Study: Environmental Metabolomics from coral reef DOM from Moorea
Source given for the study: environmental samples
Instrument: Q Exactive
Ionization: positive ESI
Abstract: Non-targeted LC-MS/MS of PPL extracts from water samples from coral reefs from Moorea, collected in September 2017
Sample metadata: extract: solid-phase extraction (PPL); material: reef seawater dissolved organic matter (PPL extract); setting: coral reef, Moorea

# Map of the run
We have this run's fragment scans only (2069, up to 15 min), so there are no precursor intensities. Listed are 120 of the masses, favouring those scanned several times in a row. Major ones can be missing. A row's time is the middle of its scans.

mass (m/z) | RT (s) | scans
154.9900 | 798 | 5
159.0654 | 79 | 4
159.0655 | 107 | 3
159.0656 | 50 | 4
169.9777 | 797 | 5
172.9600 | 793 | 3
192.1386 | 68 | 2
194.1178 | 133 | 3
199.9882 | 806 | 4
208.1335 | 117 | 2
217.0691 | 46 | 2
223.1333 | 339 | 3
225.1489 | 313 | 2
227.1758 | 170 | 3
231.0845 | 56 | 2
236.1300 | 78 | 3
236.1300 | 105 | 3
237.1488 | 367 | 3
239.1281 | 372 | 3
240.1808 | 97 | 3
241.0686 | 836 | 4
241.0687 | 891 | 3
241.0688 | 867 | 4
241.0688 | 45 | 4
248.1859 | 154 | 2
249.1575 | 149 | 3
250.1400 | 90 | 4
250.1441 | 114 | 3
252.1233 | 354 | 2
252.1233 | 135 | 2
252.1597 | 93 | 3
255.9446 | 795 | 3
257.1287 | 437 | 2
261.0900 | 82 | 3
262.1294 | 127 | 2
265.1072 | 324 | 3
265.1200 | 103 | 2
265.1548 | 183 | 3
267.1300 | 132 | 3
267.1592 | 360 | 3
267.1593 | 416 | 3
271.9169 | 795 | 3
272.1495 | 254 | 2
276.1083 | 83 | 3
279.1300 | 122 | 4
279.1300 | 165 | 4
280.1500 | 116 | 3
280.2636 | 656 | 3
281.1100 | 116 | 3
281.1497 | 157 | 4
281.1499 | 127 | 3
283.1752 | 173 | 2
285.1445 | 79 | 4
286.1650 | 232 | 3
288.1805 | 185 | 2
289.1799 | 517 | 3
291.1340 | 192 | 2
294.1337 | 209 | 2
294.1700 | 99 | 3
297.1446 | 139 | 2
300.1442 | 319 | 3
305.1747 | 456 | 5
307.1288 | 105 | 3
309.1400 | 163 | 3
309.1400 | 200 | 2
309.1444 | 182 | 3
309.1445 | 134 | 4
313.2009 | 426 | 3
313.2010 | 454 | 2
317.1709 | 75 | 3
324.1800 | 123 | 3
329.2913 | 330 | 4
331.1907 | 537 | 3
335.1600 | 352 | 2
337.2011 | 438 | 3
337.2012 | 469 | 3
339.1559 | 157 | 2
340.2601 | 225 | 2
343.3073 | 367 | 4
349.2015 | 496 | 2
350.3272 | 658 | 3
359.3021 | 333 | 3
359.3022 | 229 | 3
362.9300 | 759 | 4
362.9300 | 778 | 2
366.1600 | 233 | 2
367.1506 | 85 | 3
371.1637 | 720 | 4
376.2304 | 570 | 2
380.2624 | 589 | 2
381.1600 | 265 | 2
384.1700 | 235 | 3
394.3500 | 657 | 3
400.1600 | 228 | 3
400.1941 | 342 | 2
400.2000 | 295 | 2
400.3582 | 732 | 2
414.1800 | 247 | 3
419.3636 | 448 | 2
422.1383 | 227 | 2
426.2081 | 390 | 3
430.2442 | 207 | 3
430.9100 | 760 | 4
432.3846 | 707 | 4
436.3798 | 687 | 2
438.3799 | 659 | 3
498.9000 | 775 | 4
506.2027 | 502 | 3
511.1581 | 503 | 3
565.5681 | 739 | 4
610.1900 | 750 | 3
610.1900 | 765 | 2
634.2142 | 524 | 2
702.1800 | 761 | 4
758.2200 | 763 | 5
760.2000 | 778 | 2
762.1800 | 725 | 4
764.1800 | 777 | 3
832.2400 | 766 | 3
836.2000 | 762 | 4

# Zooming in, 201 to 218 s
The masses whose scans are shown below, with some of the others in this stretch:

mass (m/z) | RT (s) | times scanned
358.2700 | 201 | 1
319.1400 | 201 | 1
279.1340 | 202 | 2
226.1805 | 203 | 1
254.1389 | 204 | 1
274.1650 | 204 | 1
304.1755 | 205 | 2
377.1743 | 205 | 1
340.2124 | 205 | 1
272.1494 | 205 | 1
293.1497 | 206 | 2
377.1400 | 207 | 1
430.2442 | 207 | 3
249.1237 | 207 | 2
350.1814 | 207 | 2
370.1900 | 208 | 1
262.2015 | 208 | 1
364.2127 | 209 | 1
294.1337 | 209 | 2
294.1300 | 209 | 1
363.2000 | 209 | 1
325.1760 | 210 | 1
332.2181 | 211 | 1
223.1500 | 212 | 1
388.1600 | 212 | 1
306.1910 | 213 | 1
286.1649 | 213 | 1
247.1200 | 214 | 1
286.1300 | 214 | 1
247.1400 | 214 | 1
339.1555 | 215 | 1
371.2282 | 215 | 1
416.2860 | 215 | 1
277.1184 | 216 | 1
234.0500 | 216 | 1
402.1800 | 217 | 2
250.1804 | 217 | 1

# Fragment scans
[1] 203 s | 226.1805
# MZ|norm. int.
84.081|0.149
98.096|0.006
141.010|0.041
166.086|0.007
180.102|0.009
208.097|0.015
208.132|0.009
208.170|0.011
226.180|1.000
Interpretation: Ion formula probably C13H24NO2+. This spectrum alone may not be enough to confirm it.
Peaks: 226.180 C13H24NO2+ (precursor); 208.170 C13H22NO+ loss of H2O; 98.096 C6H12N+ loss of C7H12O2; 84.081 C5H10N+ loss of C8H14O2

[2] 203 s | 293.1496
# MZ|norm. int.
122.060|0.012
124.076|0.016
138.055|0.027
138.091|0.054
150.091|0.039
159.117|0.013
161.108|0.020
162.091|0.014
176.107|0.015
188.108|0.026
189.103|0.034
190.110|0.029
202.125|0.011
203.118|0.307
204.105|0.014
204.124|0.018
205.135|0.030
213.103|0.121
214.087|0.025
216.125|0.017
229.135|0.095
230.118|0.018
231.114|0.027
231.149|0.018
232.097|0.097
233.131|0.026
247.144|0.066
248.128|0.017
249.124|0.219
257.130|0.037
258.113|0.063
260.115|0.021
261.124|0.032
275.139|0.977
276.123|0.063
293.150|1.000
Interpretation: Composition C15H21N2O4+; not identified further.
Peaks: 293.150 C15H21N2O4+ (precursor); 276.123 C15H18NO4+ loss of NH3; 275.139 C15H19N2O3+ loss of H2O; 258.113 C15H16NO3+ loss of H2O + NH3; 249.124 C13H17N2O3+ loss of C2H4O; 247.144 C14H19N2O2+ loss of CH2O2; 232.097 C13H14NO3+ loss of C2H7NO; 229.135 C14H17N2O+ loss of CH2O2 + H2O; 213.103 C13H13N2O+; 203.118 C12H15N2O+ loss of C3H6O3; 138.091 C8H12NO+ loss of C7H9NO3

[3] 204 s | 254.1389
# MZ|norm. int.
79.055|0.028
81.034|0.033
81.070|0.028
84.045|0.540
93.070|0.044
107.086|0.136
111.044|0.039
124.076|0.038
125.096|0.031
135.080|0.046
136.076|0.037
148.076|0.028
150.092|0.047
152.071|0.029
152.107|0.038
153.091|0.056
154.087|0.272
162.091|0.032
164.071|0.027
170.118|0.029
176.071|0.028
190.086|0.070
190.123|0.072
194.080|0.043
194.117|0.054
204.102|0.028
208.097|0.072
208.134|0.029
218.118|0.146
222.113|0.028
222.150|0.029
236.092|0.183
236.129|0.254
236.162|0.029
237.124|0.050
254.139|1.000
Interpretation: Composition C13H20NO4+; not identified further.
Peaks: 254.139 C13H20NO4+ (precursor); 236.129 C13H18NO3+ loss of H2O; 222.113 C12H16NO3+ loss of CH4O; 218.118 C13H16NO2+ loss of 2 H2O; 208.134 C12H18NO2+ loss of CH2O2; 208.097 C11H14NO3+ loss of C2H6O; 204.102 C12H14NO2+; 190.123 C12H16NO+ loss of CH2O2 + H2O; 190.086 C11H12NO2+; 176.071 C10H10NO2+; 170.118 C9H16NO2+ loss of C4H4O2; 164.071 C9H10NO2+ loss of C4H10O2; 162.091 C10H12NO+ loss of C3H8O3; 154.087 C8H12NO2+ loss of C5H8O2; 153.091 C9H13O2+ loss of C4H7NO2; 152.107 C9H14NO+ loss of C4H6O3; 152.071 C8H10NO2+ loss of C5H10O2; 150.092 C9H12NO+ loss of C4H8O3; 148.076 C9H10NO+ loss of C4H10O3; 136.076 C8H10NO+ loss of C5H10O3; 135.080 C9H11O+ loss of C4H9NO3; 125.096 C8H13O+ loss of C5H7NO3; 124.076 C7H10NO+ loss of C6H10O3; 111.044 C6H7O2+ loss of C7H13NO2; 107.086 C8H11+ loss of C5H9NO4; 93.070 C7H9+ loss of C6H11NO4; 84.045 C4H6NO+ loss of C9H14O3; 81.070 C6H9+ loss of C7H11NO4; 81.034 C5H5O+ loss of C8H15NO3; 79.055 C6H7+ loss of C7H13NO4

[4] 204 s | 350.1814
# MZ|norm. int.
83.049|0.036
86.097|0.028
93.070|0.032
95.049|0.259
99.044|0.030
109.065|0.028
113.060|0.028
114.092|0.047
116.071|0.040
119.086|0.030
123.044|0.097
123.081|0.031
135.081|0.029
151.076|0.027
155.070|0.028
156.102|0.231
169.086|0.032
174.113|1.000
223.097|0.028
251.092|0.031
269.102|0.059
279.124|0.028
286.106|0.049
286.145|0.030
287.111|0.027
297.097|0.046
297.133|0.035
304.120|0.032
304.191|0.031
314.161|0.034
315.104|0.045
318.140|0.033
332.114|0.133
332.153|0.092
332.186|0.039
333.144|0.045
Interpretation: Ion formula probably C15H28NO8+.
Peaks: 269.102 C13H17O6+; 174.113 C8H16NO3+ loss of C7H12O5; 156.102 C8H14NO2+ loss of C7H14O6; 123.044 C7H7O2+; 114.092 C6H12NO+; 95.049 C6H7O+

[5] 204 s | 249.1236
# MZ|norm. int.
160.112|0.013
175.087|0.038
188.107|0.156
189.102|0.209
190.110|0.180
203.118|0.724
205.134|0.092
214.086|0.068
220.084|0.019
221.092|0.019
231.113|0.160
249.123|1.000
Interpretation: Composition C13H17N2O3+; not identified further.
Peaks: 249.123 C13H17N2O3+ (precursor); 231.113 C13H15N2O2+ loss of H2O; 214.086 C13H12NO2+ loss of H2O + NH3; 205.134 C12H17N2O+ loss of CO2; 203.118 C12H15N2O+ loss of CH2O2; 190.110 C11H14N2O+•; 189.102 C11H13N2O+ loss of C2H4O2; 188.107 C12H14NO+ loss of CH3NO2; 175.087 C10H11N2O+ loss of C3H6O2

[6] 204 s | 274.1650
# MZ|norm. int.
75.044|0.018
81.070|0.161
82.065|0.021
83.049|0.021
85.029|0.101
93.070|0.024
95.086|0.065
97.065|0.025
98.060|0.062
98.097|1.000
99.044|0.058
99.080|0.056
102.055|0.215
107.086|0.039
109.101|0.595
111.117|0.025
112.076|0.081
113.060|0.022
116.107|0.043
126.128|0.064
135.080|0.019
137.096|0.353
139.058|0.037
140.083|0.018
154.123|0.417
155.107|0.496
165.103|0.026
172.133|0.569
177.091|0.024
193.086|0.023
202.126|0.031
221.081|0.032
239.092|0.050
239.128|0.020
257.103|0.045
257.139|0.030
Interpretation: Ion formula probably C13H24NO5+.
Peaks: 172.133 C9H18NO2+ loss of C4H6O3; 155.107 C9H15O2+ loss of C4H9NO3; 154.123 C9H16NO+ loss of C4H8O4; 137.096 C9H13O+ loss of C4H11NO4; 126.128 C8H16N+ loss of C5H8O5; 116.107 C6H14NO+ loss of C7H10O4; 112.076 C6H10NO+ loss of C7H14O4; 109.101 C8H13+ loss of C5H11NO5; 102.055 C4H8NO2+ loss of C9H16O3; 99.080 C6H11O+ loss of C7H13NO4; 99.044 C5H7O2+ loss of C8H17NO3; 98.097 C6H12N+ loss of C7H12O5; 98.060 C5H8NO+ loss of C8H16O4; 95.086 C7H11+ loss of C6H13NO5; 85.029 C4H5O2+ loss of C9H19NO3; 81.070 C6H9+ loss of C7H15NO5

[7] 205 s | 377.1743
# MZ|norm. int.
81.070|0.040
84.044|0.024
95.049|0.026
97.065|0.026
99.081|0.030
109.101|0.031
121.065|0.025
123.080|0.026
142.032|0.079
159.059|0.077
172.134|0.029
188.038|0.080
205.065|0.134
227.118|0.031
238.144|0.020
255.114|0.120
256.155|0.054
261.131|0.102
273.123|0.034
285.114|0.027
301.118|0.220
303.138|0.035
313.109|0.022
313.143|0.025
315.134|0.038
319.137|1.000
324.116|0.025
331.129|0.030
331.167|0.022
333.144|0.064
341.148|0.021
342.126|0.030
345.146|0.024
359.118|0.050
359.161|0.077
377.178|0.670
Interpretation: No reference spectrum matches. Formula: undetermined.

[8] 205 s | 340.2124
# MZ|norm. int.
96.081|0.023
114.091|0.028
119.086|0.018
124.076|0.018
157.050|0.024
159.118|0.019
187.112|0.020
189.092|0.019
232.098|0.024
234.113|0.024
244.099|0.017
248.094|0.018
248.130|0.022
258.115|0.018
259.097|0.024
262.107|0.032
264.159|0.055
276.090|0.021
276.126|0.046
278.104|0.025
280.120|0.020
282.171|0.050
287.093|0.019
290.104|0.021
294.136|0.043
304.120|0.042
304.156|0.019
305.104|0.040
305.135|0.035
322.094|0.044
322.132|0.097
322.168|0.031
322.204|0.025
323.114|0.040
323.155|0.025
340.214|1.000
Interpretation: Ion formula probably C18H30NO5+. A better scan would help confirm this.

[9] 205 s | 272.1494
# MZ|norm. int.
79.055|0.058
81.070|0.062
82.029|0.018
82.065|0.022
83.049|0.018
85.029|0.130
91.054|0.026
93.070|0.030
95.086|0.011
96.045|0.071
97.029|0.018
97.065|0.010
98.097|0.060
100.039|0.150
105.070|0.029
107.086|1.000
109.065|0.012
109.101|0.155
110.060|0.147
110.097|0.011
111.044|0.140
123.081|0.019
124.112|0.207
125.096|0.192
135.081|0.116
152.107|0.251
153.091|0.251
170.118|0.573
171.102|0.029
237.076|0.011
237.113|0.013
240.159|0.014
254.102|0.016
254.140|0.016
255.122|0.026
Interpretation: Composition C13H22NO5+; not identified further.
Peaks: 170.118 C9H16NO2+ loss of C4H6O3; 153.091 C9H13O2+ loss of C4H9NO3; 152.107 C9H14NO+ loss of C4H8O4; 135.081 C9H11O+ loss of C4H11NO4; 125.096 C8H13O+ loss of C5H9NO4; 124.112 C8H14N+ loss of C5H8O5; 111.044 C6H7O2+ loss of C7H15NO3; 110.060 C6H8NO+ loss of C7H14O4; 109.101 C8H13+ loss of C5H9NO5; 107.086 C8H11+ loss of C5H11NO5; 100.039 C4H6NO2+ loss of C9H16O3; 98.097 C6H12N+ loss of C7H10O5; 96.045 C5H6NO+ loss of C8H16O4; 85.029 C4H5O2+ loss of C9H17NO3; 81.070 C6H9+ loss of C7H13NO5; 79.055 C6H7+ loss of C7H15NO5

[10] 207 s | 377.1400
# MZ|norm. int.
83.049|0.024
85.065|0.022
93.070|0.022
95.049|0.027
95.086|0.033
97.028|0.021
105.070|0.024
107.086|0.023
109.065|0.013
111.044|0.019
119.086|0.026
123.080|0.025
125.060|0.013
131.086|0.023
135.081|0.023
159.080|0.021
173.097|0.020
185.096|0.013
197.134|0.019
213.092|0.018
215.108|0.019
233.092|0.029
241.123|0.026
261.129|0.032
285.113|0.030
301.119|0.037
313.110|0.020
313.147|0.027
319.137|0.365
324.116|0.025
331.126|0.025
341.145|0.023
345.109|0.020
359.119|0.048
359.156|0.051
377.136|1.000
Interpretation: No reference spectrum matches. Formula: undetermined. By mass alone: 135.081 C9H11O+, 131.086 C10H11+, 123.080 C8H11O+, 119.086 C9H11+, 111.044 C6H7O2+, 107.086 C8H11+, 105.070 C8H9+, 97.028 C5H5O2+, 95.086 C7H11+, 95.049 C6H7O+, 93.070 C7H9+, 85.065 C5H9O+, 83.049 C5H7O+.

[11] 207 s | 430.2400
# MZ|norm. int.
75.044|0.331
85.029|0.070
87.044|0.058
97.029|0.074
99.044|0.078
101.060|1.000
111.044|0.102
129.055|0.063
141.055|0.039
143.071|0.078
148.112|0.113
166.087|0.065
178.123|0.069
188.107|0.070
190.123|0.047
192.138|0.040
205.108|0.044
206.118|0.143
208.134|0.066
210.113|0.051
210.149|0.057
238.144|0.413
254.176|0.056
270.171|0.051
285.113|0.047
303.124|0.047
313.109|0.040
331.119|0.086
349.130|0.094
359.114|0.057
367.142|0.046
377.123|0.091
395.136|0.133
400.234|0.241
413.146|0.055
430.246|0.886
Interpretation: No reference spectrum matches. Formula: undetermined. By mass alone: 166.087 C9H12NO2+, 148.112 C10H14N+, 143.071 C7H11O3+, 129.055 C6H9O3+, 111.044 C6H7O2+, 101.060 C5H9O2+, 99.044 C5H7O2+, 97.029 C5H5O2+, 87.044 C4H7O2+, 85.029 C4H5O2+, 75.044 C3H7O2+.

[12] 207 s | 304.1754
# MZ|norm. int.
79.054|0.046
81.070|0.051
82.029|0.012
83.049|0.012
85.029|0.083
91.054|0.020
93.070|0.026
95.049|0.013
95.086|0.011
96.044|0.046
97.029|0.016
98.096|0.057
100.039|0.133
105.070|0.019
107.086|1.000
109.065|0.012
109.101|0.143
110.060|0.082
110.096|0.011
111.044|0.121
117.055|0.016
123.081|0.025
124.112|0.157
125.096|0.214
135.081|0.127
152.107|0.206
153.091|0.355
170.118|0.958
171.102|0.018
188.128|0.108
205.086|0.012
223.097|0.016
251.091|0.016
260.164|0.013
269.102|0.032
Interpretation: Ion formula probably C14H26NO6+.
Peaks: 188.128 C9H18NO3+ loss of C5H8O3; 170.118 C9H16NO2+ loss of C5H10O4; 153.091 C9H13O2+ loss of C5H13NO4; 152.107 C9H14NO+ loss of C5H12O5; 135.081 C9H11O+; 125.096 C8H13O+ loss of C6H13NO5; 124.112 C8H14N+ loss of C6H12O6; 111.044 C6H7O2+ loss of C8H19NO4; 110.060 C6H8NO+ loss of C8H18O5; 109.101 C8H13+ loss of C6H13NO6; 107.086 C8H11+ loss of C6H15NO6; 100.039 C4H6NO2+; 98.096 C6H12N+; 96.044 C5H6NO+; 85.029 C4H5O2+; 81.070 C6H9+; 79.054 C6H7+

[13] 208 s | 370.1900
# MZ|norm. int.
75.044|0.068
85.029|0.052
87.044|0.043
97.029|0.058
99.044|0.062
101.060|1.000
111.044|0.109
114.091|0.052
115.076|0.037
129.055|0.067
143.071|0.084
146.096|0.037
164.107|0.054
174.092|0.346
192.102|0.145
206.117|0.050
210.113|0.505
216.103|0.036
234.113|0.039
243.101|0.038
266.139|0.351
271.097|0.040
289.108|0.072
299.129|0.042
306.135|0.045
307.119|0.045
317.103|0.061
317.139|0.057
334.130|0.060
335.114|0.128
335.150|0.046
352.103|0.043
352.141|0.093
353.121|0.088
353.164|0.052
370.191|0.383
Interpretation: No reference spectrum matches. Formula candidates: C15H32NO7S+ 0.29; C18H29ClN3O3+ 0.15. By mass alone: 164.107 C10H14NO+, 143.071 C7H11O3+, 129.055 C6H9O3+, 114.091 C6H12NO+, 111.044 C6H7O2+, 101.060 C5H9O2+, 99.044 C5H7O2+, 97.029 C5H5O2+, 85.029 C4H5O2+, 75.044 C3H7O2+.

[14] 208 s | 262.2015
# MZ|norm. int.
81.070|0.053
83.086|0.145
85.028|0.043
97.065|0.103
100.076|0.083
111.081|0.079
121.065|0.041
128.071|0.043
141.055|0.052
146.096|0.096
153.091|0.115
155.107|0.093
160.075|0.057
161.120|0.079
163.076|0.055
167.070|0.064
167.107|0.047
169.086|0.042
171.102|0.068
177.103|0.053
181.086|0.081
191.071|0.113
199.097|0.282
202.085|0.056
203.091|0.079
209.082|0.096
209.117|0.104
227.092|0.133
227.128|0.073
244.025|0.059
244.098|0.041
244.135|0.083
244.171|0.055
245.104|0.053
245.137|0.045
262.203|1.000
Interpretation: Ion formula probably C13H28NO4+. A better scan would help confirm this.

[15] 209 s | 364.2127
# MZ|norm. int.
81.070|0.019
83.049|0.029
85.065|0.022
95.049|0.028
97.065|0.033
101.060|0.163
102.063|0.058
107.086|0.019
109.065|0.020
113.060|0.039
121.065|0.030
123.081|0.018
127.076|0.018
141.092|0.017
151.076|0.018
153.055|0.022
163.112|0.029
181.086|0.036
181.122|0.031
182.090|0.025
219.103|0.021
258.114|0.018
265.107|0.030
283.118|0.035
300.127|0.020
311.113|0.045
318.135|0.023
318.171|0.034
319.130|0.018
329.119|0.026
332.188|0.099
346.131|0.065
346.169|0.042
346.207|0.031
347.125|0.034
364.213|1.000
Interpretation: Ion formula probably C20H30NO5+.
Peaks: 364.213 C20H30NO5+ (precursor); 318.171 C18H24NO4+ loss of C2H6O; 265.107 C14H17O5+ loss of C6H13N; 219.103 C13H15O3+ loss of C7H15NO2; 181.122 C11H17O2+ loss of C9H13NO3; 181.086 C10H13O3+ loss of C10H17NO2; 163.112 C11H15O+; 153.055 C8H9O3+; 151.076 C9H11O2+; 141.092 C8H13O2+; 127.076 C7H11O2+; 123.081 C8H11O+; 121.065 C8H9O+; 113.060 C6H9O2+; 109.065 C7H9O+; 107.086 C8H11+; 101.060 C5H9O2+; 97.065 C6H9O+; 95.049 C6H7O+; 85.065 C5H9O+; 83.049 C5H7O+; 81.070 C6H9+

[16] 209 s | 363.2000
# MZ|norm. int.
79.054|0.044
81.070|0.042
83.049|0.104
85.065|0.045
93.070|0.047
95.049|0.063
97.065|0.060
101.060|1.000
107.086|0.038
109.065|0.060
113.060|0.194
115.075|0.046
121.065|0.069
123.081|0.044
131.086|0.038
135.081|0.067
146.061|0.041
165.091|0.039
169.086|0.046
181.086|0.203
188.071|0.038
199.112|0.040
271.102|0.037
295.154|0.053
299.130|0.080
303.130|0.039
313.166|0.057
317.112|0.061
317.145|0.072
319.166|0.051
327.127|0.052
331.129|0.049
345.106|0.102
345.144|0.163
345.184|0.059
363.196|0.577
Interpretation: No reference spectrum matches. Formula: undetermined. By mass alone: 135.081 C9H11O+, 121.065 C8H9O+, 113.060 C6H9O2+, 109.065 C7H9O+, 101.060 C5H9O2+, 97.065 C6H9O+, 95.049 C6H7O+, 83.049 C5H7O+.

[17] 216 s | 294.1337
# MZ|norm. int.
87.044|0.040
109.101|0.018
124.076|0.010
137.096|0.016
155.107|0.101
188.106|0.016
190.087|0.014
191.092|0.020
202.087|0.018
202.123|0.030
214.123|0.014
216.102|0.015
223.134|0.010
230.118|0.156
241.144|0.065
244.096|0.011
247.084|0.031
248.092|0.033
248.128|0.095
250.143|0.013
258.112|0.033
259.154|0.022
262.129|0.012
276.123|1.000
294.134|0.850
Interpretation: C15H20NO5+; most likely C15H19NO5 as [M+H]+. No structure assigned.
Peaks: 294.134 C15H20NO5+ (precursor); 276.123 C15H18NO4+ loss of H2O; 248.128 C14H18NO3+ loss of CH2O2; 230.118 C14H16NO2+ loss of CH2O2 + H2O; 155.107 C9H15O2+ loss of C6H5NO3; 87.044 C4H7O2+

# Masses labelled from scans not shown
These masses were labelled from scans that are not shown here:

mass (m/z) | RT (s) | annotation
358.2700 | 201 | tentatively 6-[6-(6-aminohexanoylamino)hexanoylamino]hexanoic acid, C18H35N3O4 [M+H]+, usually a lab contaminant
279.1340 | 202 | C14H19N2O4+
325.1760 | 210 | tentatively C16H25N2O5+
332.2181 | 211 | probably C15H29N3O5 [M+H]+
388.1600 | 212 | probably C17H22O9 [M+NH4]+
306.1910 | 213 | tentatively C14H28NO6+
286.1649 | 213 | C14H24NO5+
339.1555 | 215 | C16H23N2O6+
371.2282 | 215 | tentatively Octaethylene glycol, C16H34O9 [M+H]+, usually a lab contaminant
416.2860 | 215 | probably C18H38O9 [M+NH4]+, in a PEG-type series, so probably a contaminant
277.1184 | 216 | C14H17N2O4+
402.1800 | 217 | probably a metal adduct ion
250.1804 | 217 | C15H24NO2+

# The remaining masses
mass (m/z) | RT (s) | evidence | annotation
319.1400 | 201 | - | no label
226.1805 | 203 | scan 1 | tentatively C13H24NO2+
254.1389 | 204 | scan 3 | C13H20NO4+
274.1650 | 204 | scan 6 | tentatively C13H24NO5+
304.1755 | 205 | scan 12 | tentatively C14H26NO6+
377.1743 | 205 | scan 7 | no label
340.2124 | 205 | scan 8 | tentatively C18H30NO5+
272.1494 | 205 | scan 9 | C13H22NO5+
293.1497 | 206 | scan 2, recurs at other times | C15H21N2O4+ (perhaps background, or a peak's tail)
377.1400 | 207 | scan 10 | no label
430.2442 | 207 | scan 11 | no label
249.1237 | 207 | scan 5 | C13H17N2O3+
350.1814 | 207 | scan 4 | tentatively C15H28NO8+
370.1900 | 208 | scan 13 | no label
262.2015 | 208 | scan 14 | tentatively C13H28NO4+
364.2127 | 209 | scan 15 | tentatively C20H30NO5+
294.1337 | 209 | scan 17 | probably C15H19NO5 [M+H]+
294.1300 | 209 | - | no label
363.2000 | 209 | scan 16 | no label
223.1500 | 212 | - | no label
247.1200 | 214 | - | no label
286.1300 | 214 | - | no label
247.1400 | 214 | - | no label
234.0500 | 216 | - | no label